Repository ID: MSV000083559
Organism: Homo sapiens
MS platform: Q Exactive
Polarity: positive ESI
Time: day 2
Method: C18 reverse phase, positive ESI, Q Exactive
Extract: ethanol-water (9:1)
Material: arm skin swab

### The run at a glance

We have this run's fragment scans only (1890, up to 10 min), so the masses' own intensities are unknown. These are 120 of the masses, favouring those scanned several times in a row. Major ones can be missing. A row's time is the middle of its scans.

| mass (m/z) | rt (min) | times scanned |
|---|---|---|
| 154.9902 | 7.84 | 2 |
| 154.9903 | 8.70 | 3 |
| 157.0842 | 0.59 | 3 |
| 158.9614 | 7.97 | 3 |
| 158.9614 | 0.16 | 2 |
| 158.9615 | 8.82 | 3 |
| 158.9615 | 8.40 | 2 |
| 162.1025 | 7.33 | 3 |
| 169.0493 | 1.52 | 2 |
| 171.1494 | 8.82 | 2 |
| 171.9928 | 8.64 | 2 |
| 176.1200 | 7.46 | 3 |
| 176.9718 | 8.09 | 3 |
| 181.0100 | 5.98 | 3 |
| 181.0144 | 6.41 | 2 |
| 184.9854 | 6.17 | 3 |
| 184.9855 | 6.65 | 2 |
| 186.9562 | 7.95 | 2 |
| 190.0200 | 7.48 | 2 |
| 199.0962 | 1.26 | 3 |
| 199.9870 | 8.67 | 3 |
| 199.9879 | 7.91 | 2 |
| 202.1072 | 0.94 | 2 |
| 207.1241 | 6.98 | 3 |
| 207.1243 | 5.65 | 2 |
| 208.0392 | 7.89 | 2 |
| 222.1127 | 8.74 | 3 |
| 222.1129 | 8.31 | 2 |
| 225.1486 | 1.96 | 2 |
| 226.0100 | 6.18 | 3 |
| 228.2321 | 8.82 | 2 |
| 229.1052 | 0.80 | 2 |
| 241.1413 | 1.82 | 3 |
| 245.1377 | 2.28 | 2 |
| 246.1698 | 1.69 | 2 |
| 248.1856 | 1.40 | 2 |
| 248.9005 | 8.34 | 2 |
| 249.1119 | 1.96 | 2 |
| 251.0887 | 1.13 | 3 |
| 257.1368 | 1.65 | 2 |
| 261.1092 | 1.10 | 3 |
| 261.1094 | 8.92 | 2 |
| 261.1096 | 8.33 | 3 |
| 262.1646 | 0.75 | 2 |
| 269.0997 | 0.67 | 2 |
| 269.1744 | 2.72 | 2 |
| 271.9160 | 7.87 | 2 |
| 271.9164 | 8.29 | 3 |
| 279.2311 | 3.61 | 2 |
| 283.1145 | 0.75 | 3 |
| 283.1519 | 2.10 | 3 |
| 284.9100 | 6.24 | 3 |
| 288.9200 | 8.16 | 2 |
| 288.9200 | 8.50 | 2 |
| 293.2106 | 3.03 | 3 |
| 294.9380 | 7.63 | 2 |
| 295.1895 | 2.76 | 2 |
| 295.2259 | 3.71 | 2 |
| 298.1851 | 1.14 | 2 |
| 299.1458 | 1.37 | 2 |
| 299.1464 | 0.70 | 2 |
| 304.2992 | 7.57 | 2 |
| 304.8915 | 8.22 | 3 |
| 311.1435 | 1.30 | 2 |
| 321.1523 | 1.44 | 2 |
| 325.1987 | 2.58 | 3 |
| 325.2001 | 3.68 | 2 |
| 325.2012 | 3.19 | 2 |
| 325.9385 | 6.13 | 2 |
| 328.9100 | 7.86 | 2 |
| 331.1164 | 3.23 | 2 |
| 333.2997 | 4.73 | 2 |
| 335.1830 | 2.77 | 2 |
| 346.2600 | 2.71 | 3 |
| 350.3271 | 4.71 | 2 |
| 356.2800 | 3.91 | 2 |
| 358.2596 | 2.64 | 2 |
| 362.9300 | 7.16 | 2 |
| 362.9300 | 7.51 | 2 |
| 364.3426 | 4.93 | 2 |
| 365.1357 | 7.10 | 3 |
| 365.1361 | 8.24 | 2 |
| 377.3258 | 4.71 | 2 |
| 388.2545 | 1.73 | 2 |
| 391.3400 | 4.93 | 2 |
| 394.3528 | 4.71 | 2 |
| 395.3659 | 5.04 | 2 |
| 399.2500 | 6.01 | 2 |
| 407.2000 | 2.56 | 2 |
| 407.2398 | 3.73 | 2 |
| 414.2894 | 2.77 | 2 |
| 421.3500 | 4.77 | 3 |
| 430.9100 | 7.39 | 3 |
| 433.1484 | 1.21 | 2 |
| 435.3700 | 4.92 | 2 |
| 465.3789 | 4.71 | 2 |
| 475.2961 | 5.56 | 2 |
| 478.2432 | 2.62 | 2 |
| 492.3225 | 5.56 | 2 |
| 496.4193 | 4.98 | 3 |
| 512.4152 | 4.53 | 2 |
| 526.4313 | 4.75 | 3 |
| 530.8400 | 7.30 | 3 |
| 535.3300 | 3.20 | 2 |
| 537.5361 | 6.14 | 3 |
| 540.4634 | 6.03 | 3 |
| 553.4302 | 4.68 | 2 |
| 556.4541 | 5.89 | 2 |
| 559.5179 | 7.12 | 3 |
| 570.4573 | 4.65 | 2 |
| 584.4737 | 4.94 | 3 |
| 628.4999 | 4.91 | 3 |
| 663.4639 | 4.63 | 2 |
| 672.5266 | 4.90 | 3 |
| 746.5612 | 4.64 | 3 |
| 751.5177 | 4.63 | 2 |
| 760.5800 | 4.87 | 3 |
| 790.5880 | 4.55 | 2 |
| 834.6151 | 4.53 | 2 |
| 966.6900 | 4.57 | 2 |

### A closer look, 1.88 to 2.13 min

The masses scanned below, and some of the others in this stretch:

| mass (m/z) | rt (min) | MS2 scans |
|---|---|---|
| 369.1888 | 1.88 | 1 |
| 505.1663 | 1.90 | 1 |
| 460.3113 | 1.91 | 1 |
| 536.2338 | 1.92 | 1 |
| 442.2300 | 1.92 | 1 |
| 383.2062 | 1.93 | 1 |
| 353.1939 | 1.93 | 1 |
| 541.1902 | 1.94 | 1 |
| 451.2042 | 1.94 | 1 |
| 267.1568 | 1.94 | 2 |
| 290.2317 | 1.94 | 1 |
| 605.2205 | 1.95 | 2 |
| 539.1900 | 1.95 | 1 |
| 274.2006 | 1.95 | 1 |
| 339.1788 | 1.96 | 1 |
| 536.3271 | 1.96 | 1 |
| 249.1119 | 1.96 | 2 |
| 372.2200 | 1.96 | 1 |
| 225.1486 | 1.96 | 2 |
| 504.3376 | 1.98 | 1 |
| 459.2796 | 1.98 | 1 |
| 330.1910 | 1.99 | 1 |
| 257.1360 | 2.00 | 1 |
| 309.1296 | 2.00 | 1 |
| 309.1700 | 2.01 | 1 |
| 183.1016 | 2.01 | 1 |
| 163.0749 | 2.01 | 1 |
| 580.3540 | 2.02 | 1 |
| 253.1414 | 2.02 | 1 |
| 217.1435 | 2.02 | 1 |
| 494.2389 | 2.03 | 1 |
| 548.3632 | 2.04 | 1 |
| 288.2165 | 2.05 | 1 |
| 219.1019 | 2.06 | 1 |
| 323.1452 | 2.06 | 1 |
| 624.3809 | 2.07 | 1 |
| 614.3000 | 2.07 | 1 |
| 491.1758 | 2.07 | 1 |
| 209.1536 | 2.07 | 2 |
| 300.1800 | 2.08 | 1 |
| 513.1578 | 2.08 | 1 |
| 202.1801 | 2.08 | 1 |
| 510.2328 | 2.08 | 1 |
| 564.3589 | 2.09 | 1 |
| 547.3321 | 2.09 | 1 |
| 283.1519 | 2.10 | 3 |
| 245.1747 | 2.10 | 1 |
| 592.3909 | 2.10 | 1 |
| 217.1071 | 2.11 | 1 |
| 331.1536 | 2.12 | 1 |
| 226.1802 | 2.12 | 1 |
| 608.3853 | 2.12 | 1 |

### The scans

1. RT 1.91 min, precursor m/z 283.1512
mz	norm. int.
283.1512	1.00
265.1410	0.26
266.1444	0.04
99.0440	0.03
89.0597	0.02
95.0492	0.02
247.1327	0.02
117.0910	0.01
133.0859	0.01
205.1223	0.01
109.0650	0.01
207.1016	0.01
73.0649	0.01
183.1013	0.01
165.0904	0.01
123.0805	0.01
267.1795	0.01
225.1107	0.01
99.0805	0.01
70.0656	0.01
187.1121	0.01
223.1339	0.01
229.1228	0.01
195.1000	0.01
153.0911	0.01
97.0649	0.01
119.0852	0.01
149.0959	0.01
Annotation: C13H24NaO5+; most likely C13H24O5 as [M+Na]+. No structure assigned. Confidence 0.78.
Peaks: 283.1512 C13H24NaO5+ precursor; 265.1410 C13H22NaO4+ (loss of H2O); 205.1223 C13H17O2+; 133.0859 C6H13O3+; 117.0910 C6H13O2+; 99.0440 C5H7O2+; 95.0492 C6H7O+; 89.0597 C4H9O2+

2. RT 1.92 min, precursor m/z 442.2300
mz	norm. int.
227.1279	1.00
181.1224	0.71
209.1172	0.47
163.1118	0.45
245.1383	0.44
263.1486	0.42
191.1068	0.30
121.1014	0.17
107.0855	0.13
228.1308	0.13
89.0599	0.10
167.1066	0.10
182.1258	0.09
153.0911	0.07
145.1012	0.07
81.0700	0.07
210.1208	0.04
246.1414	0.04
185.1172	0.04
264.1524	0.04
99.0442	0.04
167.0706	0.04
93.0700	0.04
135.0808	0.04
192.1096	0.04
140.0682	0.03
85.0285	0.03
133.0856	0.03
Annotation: C18H36NO11+; most likely C18H32O11 as [M+NH4]+. No structure assigned. Confidence 0.98.
Peaks: 263.1486 C12H23O6+; 245.1383 C12H21O5+; 227.1279 C12H19O4+; 209.1172 C12H17O3+; 191.1068 C12H15O2+; 185.1172 C10H17O3+; 181.1224 C11H17O2+; 167.1066 C10H15O2+; 163.1118 C11H15O+; 153.0911 C9H13O2+; 145.1012 C11H13+; 121.1014 C9H13+; 107.0855 C8H11+; 89.0599 C4H9O2+; 81.0700 C6H9+

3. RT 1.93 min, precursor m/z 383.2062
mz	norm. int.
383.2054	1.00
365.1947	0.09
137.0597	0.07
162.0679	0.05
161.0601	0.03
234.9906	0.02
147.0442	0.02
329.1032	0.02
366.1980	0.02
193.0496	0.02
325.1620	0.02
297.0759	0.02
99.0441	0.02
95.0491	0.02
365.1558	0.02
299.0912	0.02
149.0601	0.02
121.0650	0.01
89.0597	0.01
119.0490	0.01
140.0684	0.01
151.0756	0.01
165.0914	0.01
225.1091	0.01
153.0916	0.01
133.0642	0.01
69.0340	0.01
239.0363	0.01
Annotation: Best ion formula, uncertain: C18H32NaO7+. This scan alone may not settle the call. Confidence 0.61.
Peaks: 383.2054 C18H32NaO7+ precursor; 365.1947 C18H30NaO6+ (loss of H2O); 325.1620 C15H26NaO6+ (loss of C3H6O); 225.1091 C10H18NaO4+; 193.0496 C10H9O4+; 165.0914 C10H13O2+; 162.0679 C10H10O2+•; 161.0601 C10H9O2+; 153.0916 C9H13O2+; 151.0756 C9H11O2+; 149.0601 C9H9O2+; 147.0442 C9H7O2+; 137.0597 C8H9O2+; 133.0642 C9H9O+; 121.0650 C8H9O+; 119.0490 C8H7O+; 99.0441 C5H7O2+; 95.0491 C6H7O+; 89.0597 C4H9O2+; 69.0340 C4H5O+

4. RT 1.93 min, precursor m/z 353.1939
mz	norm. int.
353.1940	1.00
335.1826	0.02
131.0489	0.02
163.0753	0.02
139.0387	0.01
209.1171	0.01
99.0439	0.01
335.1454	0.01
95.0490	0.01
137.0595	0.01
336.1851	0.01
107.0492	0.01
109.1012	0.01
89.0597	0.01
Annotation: Best ion formula, uncertain: C17H30NaO6+. This scan alone may not settle the call. Confidence 0.81.
Peaks: 353.1940 C17H30NaO6+ precursor; 335.1826 C17H28NaO5+ (loss of H2O); 209.1171 C12H17O3+; 163.0753 C10H11O2+; 139.0387 C7H7O3+; 137.0595 C8H9O2+; 131.0489 C9H7O+; 109.1012 C8H13+; 107.0492 C7H7O+; 99.0439 C5H7O2+; 95.0490 C6H7O+; 89.0597 C4H9O2+

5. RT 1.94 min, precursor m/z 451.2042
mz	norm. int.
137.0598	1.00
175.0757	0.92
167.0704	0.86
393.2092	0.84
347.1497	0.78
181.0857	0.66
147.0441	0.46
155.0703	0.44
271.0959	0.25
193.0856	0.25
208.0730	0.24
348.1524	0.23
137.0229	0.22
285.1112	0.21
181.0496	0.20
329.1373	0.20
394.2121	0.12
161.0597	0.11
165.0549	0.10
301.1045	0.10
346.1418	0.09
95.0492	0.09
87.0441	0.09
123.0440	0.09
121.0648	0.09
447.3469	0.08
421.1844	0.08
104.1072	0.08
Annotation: Fragments with one fitting formula: 104.1072 C5H14NO+, 87.0441 C4H7O2+. Formula: undetermined. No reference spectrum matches.

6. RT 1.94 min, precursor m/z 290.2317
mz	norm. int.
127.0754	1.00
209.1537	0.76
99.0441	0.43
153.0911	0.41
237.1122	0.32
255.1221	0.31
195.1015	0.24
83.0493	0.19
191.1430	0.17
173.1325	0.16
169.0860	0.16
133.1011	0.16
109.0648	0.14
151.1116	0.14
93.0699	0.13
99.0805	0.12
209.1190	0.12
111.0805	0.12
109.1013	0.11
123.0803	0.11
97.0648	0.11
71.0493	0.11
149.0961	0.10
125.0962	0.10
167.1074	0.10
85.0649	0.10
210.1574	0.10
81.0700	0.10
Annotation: Best ion formula, uncertain: C15H32NO4+. Confidence 0.74.
Peaks: 209.1537 C13H21O2+; 191.1430 C13H19O+; 173.1325 C13H17+; 153.0911 C9H13O2+; 151.1116 C10H15O+; 149.0961 C10H13O+; 133.1011 C10H13+; 127.0754 C7H11O2+; 125.0962 C8H13O+; 123.0803 C8H11O+; 111.0805 C7H11O+; 109.1013 C8H13+; 109.0648 C7H9O+; 99.0805 C6H11O+; 99.0441 C5H7O2+; 97.0648 C6H9O+; 93.0699 C7H9+; 85.0649 C5H9O+; 83.0493 C5H7O+; 81.0700 C6H9+; 71.0493 C4H7O+

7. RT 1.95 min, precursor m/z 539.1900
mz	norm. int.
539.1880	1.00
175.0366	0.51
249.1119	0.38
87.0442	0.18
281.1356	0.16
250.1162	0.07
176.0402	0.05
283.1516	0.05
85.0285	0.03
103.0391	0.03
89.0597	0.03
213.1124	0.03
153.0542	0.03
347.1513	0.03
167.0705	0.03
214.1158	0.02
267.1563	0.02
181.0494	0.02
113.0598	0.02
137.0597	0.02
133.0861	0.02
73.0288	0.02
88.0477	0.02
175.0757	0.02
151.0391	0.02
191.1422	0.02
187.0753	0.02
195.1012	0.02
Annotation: Best ion formula, uncertain: C27H32NaO10+. This ion alone may not settle the call. Confidence 0.76.
Peaks: 539.1880 C27H32NaO10+ precursor; 283.1516 C13H24NaO5+; 281.1356 C13H22NaO5+; 267.1563 C13H24NaO4+; 249.1119 C14H17O4+; 213.1124 C11H17O4+; 181.0494 C9H9O4+; 175.0366 C8H8NaO3+; 167.0705 C9H11O3+; 153.0542 C8H9O3+; 137.0597 C8H9O2+; 133.0861 C6H13O3+; 113.0598 C6H9O2+; 103.0391 C4H7O3+; 89.0597 C4H9O2+; 87.0442 C4H7O2+; 85.0285 C4H5O2+

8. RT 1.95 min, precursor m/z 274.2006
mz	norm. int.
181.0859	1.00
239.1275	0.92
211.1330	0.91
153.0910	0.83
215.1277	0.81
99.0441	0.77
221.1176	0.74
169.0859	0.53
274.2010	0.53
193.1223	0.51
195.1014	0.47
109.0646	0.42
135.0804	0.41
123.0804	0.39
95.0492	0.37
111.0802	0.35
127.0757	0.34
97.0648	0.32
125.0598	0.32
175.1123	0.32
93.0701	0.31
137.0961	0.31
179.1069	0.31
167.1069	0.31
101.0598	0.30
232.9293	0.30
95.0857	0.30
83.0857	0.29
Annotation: Best ion formula, uncertain: C14H28NO4+. Confidence 0.78.
Peaks: 274.2010 C14H28NO4+ precursor; 215.1277 C11H19O4+ (loss of C3H9N); 211.1330 C12H19O3+; 193.1223 C12H17O2+; 179.1069 C11H15O2+; 175.1123 C12H15O+; 137.0961 C9H13O+; 135.0804 C9H11O+; 127.0757 C7H11O2+; 125.0598 C7H9O2+; 123.0804 C8H11O+; 111.0802 C7H11O+; 109.0646 C7H9O+; 101.0598 C5H9O2+; 99.0441 C5H7O2+; 97.0648 C6H9O+; 95.0857 C7H11+; 95.0492 C6H7O+; 93.0701 C7H9+; 83.0857 C6H11+

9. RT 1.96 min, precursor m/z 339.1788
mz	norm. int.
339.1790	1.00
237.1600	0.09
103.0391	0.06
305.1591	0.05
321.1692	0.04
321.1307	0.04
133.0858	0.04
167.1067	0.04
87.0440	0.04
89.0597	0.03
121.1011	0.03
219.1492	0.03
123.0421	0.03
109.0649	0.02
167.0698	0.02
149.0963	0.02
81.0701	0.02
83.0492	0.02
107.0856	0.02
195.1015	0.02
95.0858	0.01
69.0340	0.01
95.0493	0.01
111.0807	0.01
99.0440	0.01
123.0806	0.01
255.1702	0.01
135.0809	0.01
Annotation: Best ion formula, uncertain: C18H27O6+. This scan alone may not settle the call. Confidence 0.80.
Peaks: 339.1790 C18H27O6+ precursor; 321.1692 C18H25O5+ (loss of H2O); 195.1015 C11H15O3+; 167.1067 C10H15O2+; 167.0698 C9H11O3+; 149.0963 C10H13O+; 135.0809 C9H11O+; 133.0858 C6H13O3+; 123.0806 C8H11O+; 121.1011 C9H13+; 111.0807 C7H11O+; 109.0649 C7H9O+; 107.0856 C8H11+; 103.0391 C4H7O3+; 99.0440 C5H7O2+; 95.0858 C7H11+; 95.0493 C6H7O+; 89.0597 C4H9O2+; 87.0440 C4H7O2+; 83.0492 C5H7O+; 81.0701 C6H9+; 69.0340 C4H5O+

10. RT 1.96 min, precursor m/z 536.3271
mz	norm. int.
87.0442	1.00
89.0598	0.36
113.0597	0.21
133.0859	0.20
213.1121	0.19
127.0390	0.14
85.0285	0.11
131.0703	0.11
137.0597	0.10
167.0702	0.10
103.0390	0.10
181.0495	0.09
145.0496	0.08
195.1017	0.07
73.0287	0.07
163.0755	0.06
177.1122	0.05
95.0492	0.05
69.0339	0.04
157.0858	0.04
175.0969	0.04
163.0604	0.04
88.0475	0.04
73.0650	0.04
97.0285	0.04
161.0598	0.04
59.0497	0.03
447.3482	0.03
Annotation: C22H50NO13+; most likely C22H46O13 as [M+NH4]+. No structure assigned. Confidence 0.79.
Peaks: 213.1121 C11H17O4+; 195.1017 C11H15O3+; 181.0495 C9H9O4+; 177.1122 C8H17O4+; 175.0969 C8H15O4+; 167.0702 C9H11O3+; 163.0755 C10H11O2+; 163.0604 C6H11O5+; 157.0858 C8H13O3+; 145.0496 C6H9O4+; 137.0597 C8H9O2+; 133.0859 C6H13O3+; 131.0703 C6H11O3+; 127.0390 C6H7O3+; 113.0597 C6H9O2+; 103.0390 C4H7O3+; 95.0492 C6H7O+; 89.0598 C4H9O2+; 87.0442 C4H7O2+; 85.0285 C4H5O2+; 73.0287 C3H5O2+; 69.0339 C4H5O+

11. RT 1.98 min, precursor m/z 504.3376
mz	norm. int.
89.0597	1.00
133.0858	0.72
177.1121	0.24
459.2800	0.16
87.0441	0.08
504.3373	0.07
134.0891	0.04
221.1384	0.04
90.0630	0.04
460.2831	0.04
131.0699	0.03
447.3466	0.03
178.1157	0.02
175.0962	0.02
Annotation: [M+NH4]+ of C22H46O11; best candidate, uncertain: CCOCCOCCOCCOCCOCCOCCOCCOCCOCCOCCO. Confidence 0.64. Likely class: Organooxygen compounds.
Chance of each structure for C22H46O11 [M+NH4]+: CCOCCOCCOCCOCCOCCOCCOCCOCCOCCOCCO (0.64); OCCOCCOCCOCCOCCCCOCCOCCOCCOCCOCCO (0.03); something else (0.33)
Peaks: 504.3373 C22H50NO11+ precursor; 459.2800 C20H43O11+ (loss of C2H7N); 221.1384 C10H21O5+; 177.1121 C8H17O4+; 133.0858 C6H13O3+; 89.0597 C4H9O2+; 87.0441 C4H7O2+

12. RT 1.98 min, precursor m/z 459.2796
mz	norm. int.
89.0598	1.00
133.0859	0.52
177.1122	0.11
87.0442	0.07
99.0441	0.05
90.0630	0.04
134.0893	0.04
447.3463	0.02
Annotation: Likely decaethylene glycol, OCCOCCOCCOCCOCCOCCOCCOCCOCCOCCO (C20H42O11, [M+H]+). Confidence 0.78. Likely class: Organooxygen compounds.
Chance of each structure for C20H42O11 [M+H]+: decaethylene glycol, OCCOCCOCCOCCOCCOCCOCCOCCOCCOCCO (0.78); something else (0.22)
Peaks: 177.1122 C8H17O4+ (piece *CCOCCOCCOCCO); 133.0859 C6H13O3+ (piece *CCOCCOCCO); 99.0441 C5H7O2+; 89.0598 C4H9O2+ (piece *CCOCCO); 87.0442 C4H7O2+

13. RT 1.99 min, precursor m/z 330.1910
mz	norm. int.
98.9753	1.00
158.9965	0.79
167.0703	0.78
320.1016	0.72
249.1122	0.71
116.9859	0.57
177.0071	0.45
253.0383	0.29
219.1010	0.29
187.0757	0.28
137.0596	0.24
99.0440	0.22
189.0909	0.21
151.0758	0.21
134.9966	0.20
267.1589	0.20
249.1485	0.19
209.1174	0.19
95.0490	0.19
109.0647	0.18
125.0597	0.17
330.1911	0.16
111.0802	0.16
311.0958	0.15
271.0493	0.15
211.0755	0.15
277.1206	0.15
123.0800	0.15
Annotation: Probably not a sample metabolite as such: calcium adduct ion, CaC11H31N4O3Na+. Confidence 0.53.

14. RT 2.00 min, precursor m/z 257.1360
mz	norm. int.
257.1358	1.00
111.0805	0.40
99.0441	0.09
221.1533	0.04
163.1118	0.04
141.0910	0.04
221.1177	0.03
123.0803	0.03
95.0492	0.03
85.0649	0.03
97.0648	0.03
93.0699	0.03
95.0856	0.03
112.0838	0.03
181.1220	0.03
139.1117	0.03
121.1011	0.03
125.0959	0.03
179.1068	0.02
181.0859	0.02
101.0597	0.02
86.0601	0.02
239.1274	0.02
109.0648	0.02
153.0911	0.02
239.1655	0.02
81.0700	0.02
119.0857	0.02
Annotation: C11H22NaO5+; most likely C11H22O5 as [M+Na]+. No structure assigned. This ion alone may not settle the call. Confidence 0.88.
Peaks: 257.1358 C11H22NaO5+ precursor; 181.1220 C11H17O2+; 179.1068 C11H15O2+; 163.1118 C11H15O+; 153.0911 C9H13O2+; 141.0910 C8H13O2+; 139.1117 C9H15O+; 125.0959 C8H13O+; 123.0803 C8H11O+; 121.1011 C9H13+; 119.0857 C9H11+; 111.0805 C7H11O+; 109.0648 C7H9O+; 101.0597 C5H9O2+; 99.0441 C5H7O2+; 97.0648 C6H9O+; 95.0856 C7H11+; 95.0492 C6H7O+; 93.0699 C7H9+; 85.0649 C5H9O+; 81.0700 C6H9+

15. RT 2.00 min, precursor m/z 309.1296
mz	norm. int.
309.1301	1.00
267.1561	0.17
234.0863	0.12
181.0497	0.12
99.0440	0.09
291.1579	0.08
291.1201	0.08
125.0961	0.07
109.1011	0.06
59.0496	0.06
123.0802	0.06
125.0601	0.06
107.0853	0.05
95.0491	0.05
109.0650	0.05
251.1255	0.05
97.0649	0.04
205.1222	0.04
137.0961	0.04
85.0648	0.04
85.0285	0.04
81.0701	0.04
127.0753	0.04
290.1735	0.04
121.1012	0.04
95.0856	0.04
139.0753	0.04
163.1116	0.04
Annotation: C14H22NaO6+; most likely C14H22O6 as [M+Na]+. No structure assigned. Confidence 0.78.
Peaks: 309.1301 C14H22NaO6+ precursor; 291.1201 C14H20NaO5+ (loss of H2O); 251.1255 C12H20NaO4+ (loss of C2H2O2); 234.0863 C11H15NaO4+•; 205.1222 C13H17O2+; 181.0497 C9H9O4+; 163.1116 C11H15O+; 139.0753 C8H11O2+; 137.0961 C9H13O+; 127.0753 C7H11O2+; 125.0961 C8H13O+; 125.0601 C7H9O2+; 123.0802 C8H11O+; 121.1012 C9H13+; 109.1011 C8H13+; 109.0650 C7H9O+; 107.0853 C8H11+; 99.0440 C5H7O2+; 97.0649 C6H9O+; 95.0856 C7H11+; 95.0491 C6H7O+; 85.0648 C5H9O+; 85.0285 C4H5O2+; 81.0701 C6H9+; 59.0496 C3H7O+

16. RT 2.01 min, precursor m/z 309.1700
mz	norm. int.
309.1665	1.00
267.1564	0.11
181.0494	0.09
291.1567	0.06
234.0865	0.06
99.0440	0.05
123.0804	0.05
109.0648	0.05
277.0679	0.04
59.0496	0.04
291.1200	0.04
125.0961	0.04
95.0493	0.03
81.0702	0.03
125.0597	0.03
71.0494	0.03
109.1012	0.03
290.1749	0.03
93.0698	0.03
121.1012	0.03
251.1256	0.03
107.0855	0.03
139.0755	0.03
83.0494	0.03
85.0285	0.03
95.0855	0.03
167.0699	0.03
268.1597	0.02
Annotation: Fragments with one fitting formula: 121.1012 C9H13+, 109.1012 C8H13+, 107.0855 C8H11+, 95.0855 C7H11+, 93.0698 C7H9+, 85.0285 C4H5O2+, 83.0494 C5H7O+, 81.0702 C6H9+, 71.0494 C4H7O+, 59.0496 C3H7O+. Formula: undetermined. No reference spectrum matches.

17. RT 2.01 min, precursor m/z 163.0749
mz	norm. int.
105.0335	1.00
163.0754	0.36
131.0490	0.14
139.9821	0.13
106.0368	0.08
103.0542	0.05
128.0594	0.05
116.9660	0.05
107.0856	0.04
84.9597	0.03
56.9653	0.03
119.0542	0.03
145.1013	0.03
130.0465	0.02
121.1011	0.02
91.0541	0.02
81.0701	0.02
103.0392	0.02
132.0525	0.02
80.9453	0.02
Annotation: Best ion formula, uncertain: C10H11O2+. This scan alone may not settle the call. Confidence 0.90.
Chance of each structure for C10H10O2 [M+H]+: Benzoylacetone, CC(=O)CC(=O)c1ccccc1 (0.08); Allyl benzoate, C=CCOC(=O)c1ccccc1 (0.05); something else (0.87)
Peaks: 163.0754 C10H11O2+ precursor; 131.0490 C9H7O+ (loss of CH4O); 107.0856 C8H11+ (loss of C2O2); 105.0335 C7H5O+ (loss of C3H6O); 103.0542 C8H7+ (loss of C2H4O2)

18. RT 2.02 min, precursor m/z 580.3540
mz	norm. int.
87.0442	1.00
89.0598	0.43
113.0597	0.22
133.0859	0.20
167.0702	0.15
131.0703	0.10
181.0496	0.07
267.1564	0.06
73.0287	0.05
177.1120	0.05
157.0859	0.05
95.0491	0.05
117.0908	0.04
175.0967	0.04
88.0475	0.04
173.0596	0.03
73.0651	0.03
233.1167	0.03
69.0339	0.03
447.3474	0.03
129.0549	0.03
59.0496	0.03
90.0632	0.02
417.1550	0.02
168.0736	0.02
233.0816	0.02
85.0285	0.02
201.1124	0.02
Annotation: Best ion formula, uncertain: C24H54NO14+. Confidence 0.59.
Chance of each structure for C24H50O14 [M+NH4]+: OCCOCCOCCOCCOCCOCCOOCCOCCOCCOCCOCCOCCO (0.20); OCCOCCOCCOCCOCCOCCOCCOCCOCCOCCOCCOCCOO (0.05); something else (0.75)
Peaks: 181.0496 C9H9O4+; 177.1120 C8H17O4+; 167.0702 C9H11O3+; 157.0859 C8H13O3+; 133.0859 C6H13O3+; 131.0703 C6H11O3+; 113.0597 C6H9O2+; 95.0491 C6H7O+; 89.0598 C4H9O2+; 87.0442 C4H7O2+; 73.0287 C3H5O2+

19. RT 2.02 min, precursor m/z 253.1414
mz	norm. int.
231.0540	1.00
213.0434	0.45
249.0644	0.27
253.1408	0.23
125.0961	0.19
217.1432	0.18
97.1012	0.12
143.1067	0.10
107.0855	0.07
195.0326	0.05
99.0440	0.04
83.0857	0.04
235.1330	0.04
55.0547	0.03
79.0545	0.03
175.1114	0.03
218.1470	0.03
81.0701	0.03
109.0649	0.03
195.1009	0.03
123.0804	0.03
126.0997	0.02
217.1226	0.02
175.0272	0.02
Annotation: Fragments with one fitting formula: 97.1012 C7H13+. Formula: undetermined. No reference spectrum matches.

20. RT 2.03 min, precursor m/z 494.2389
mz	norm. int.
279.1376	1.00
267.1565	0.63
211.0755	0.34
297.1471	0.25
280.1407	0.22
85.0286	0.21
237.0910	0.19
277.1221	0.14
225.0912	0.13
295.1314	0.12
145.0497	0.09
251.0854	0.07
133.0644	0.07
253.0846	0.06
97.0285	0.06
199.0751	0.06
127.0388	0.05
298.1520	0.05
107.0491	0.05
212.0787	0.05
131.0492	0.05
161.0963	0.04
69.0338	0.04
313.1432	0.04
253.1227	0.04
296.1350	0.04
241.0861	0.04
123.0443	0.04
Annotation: C25H36NO9+; most likely C25H32O9 as [M+NH4]+. No structure assigned.

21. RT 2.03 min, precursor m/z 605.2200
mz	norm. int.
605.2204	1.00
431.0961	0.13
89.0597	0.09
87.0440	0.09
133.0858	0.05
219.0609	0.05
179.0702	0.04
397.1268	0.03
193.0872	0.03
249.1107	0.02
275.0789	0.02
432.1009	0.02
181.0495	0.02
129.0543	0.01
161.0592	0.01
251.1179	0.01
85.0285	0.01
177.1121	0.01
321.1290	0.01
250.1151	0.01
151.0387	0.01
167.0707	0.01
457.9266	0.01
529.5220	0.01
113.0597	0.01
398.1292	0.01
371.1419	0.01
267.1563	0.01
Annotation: C28H38NaO13+; most likely C28H38O13 as [M+Na]+. No structure assigned. Confidence 0.93.
Chance of each structure for C28H38O13 [M+Na]+: Lyoniresinol 9'-glucoside, COc1cc(C2c3c(cc(OC)c(O)c3OC)CC(CO)C2COC2OC(CO)C(O)C(O)C2O)cc(OC)c1O (0.46); Lyoniresinol 9-glucoside, COc1cc(C2c3c(cc(OC)c(O)c3OC)CC(COC3OC(CO)C(O)C(O)C3O)C2CO)cc(OC)c1O (0.06); COc1cc(C2c3c(cc(OC)c(O)c3OC)CC(CO)C2C2(OC)OC(CO)C(O)C(O)C2O)cc(OC)c1O (0.04); something else (0.44)
Peaks: 605.2204 C28H38NaO13+ precursor; 431.0961 C19H20NaO10+; 397.1268 C20H22NaO7+; 267.1563 C13H24NaO4+; 193.0872 C11H13O3+; 181.0495 C9H9O4+; 179.0702 C10H11O3+; 177.1121 C8H17O4+; 167.0707 C9H11O3+; 161.0592 C10H9O2+; 151.0387 C8H7O3+; 133.0858 C6H13O3+; 129.0543 C6H9O3+; 113.0597 C6H9O2+; 89.0597 C4H9O2+; 87.0440 C4H7O2+; 85.0285 C4H5O2+

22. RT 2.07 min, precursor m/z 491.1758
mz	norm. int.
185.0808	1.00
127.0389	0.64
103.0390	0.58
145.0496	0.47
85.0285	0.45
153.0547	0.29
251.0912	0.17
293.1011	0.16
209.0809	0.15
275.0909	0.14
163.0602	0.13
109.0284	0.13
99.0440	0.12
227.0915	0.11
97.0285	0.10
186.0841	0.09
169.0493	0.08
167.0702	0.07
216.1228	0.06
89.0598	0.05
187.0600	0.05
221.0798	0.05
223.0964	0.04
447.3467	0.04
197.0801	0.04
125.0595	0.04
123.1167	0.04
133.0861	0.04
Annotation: C21H31O13+; most likely C21H30O13 as [M+H]+. No structure assigned. Confidence 0.99. Likely class: Saccharolipids.
Chance of each structure for C21H30O13 [M+H]+: COc1cc(OC2OC(COC(=O)CC(C)(O)CC(=O)O)C(O)C(O)C2O)cc(OC)c1OC (in silico) (0.21); something else (0.79)
Peaks: 293.1011 C15H17O6+; 251.0912 C13H15O5+; 227.0915 C11H15O5+; 223.0964 C12H15O4+; 221.0798 C12H13O4+; 209.0809 C11H13O4+; 197.0801 C10H13O4+; 187.0600 C8H11O5+; 185.0808 C9H13O4+; 169.0493 C8H9O4+; 167.0702 C9H11O3+; 163.0602 C6H11O5+; 153.0547 C8H9O3+; 145.0496 C6H9O4+; 127.0389 C6H7O3+; 125.0595 C7H9O2+; 109.0284 C6H5O2+; 103.0390 C4H7O3+; 99.0440 C5H7O2+; 97.0285 C5H5O2+; 89.0598 C4H9O2+; 85.0285 C4H5O2+

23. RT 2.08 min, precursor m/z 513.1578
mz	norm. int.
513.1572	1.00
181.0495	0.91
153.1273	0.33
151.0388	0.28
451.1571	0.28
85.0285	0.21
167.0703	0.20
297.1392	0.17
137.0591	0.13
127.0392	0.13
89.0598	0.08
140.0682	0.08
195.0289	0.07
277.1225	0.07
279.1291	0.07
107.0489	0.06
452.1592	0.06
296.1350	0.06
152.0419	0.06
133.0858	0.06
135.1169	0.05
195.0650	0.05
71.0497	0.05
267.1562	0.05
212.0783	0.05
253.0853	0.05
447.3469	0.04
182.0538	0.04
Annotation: Elutes with scan 22, and the two masses fit one molecule, C21H30O13, as [M+H]+ there and [M+Na]+ here. The ion is then C21H30NaO13+.
Peaks: 513.1572 C21H30NaO13+ precursor; 451.1571 C20H28NaO10+ (loss of CH2O3); 277.1225 C19H17O2+; 267.1562 C13H24NaO4+; 253.0853 C16H13O3+; 195.0650 C10H11O4+; 195.0289 C9H7O5+; 181.0495 C9H9O4+; 167.0703 C9H11O3+; 153.1273 C10H17O+; 151.0388 C8H7O3+; 137.0591 C8H9O2+; 135.1169 C10H15+; 133.0858 C6H13O3+; 127.0392 C6H7O3+; 107.0489 C7H7O+; 89.0598 C4H9O2+; 85.0285 C4H5O2+; 71.0497 C4H7O+

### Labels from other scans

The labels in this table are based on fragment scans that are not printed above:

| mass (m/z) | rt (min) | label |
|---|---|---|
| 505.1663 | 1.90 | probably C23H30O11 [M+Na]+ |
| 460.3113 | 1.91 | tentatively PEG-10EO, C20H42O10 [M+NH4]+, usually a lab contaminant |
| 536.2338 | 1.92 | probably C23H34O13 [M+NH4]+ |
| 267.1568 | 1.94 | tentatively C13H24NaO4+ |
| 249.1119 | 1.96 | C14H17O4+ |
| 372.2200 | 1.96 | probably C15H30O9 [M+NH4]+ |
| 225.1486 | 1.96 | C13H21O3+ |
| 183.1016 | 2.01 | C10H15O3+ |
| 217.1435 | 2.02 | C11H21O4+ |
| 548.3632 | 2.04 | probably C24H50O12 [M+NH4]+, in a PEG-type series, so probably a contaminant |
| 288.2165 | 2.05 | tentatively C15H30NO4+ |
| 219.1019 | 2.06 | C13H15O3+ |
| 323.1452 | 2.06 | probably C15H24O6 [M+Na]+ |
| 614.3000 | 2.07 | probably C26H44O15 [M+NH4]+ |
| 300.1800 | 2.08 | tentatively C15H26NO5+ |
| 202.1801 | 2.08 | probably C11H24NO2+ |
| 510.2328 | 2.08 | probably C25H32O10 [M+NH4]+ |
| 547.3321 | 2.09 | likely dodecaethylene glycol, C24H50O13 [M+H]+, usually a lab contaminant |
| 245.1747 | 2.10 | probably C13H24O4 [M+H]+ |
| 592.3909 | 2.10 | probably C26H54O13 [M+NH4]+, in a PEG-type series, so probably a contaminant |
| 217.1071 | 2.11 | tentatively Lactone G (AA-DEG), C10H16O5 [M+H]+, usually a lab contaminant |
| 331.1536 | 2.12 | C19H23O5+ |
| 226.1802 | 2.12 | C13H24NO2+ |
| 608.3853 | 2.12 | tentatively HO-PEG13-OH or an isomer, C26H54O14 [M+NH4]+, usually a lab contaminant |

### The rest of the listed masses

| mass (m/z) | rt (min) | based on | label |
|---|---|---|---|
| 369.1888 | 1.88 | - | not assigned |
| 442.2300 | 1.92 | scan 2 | probably C18H32O11 [M+NH4]+ |
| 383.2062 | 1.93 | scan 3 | tentatively C18H32NaO7+ |
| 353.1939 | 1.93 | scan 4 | tentatively C17H30NaO6+ |
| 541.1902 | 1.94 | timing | probably [M+Na]+ of the molecule that gives 536.2338 (C23H34O13) |
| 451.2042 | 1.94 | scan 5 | not assigned |
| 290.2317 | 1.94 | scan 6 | tentatively C15H32NO4+ |
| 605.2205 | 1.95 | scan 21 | probably C28H38O13 [M+Na]+ |
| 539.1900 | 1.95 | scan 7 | tentatively C27H32NaO10+ |
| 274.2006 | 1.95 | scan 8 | tentatively C14H28NO4+ |
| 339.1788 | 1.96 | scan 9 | tentatively C18H27O6+ |
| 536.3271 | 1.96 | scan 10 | probably C22H46O13 [M+NH4]+, in a PEG-type series, so probably a contaminant |
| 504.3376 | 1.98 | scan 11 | tentatively CCOCCOCCOCCOCCOCCOCCOCCOCCOCCOCCO, C22H46O11 [M+NH4]+, usually a lab contaminant |
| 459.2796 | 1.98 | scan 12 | likely decaethylene glycol, C20H42O11 [M+H]+, usually a lab contaminant |
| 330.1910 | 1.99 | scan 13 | probably a calcium adduct ion |
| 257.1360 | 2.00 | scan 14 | probably C11H22O5 [M+Na]+ |
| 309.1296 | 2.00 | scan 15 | probably C14H22O6 [M+Na]+ |
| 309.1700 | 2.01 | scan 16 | not assigned |
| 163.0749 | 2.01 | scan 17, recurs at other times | tentatively C10H11O2+ (perhaps background, or a peak's tail) |
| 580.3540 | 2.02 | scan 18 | tentatively C24H54NO14+, in a PEG-type series, so probably a contaminant |
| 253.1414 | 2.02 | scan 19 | not assigned |
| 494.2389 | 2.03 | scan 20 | probably C25H32O9 [M+NH4]+ |
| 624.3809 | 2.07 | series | likely a PEG-type polymer or detergent, one of a series with steps of C2H4O |
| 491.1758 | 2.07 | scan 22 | probably C21H30O13 [M+H]+ |
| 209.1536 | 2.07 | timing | probably [M+H-2H2O]+ of the molecule that gives 245.1747 (C13H24O4) |
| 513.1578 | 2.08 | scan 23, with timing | probably [M+Na]+ of the molecule that gives 491.1758 (C21H30O13) |
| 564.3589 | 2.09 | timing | probably [M+NH4]+ of the molecule that gives 547.3321 (likely dodecaethylene glycol), usually a lab contaminant |
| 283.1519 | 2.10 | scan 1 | probably C13H24O5 [M+Na]+ |

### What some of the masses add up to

- At 1.92 min, 2 masses probably come from one molecule, C23H34O13: 536.2338 [M+NH4]+ and 541.1902 [M+Na]+.
- At 2.07 min, 2 masses probably come from one molecule, C21H30O13: 491.1758 [M+H]+ and 513.1578 [M+Na]+.
- At 2.09 min, 2 masses probably come from one molecule, likely dodecaethylene glycol (C24H50O13), usually a lab contaminant: 547.3321 [M+H]+ and 564.3589 [M+NH4]+.
- At 2.10 min, 2 masses probably come from one molecule, C13H24O4: 245.1747 [M+H]+ and 209.1536 [M+H-2H2O]+.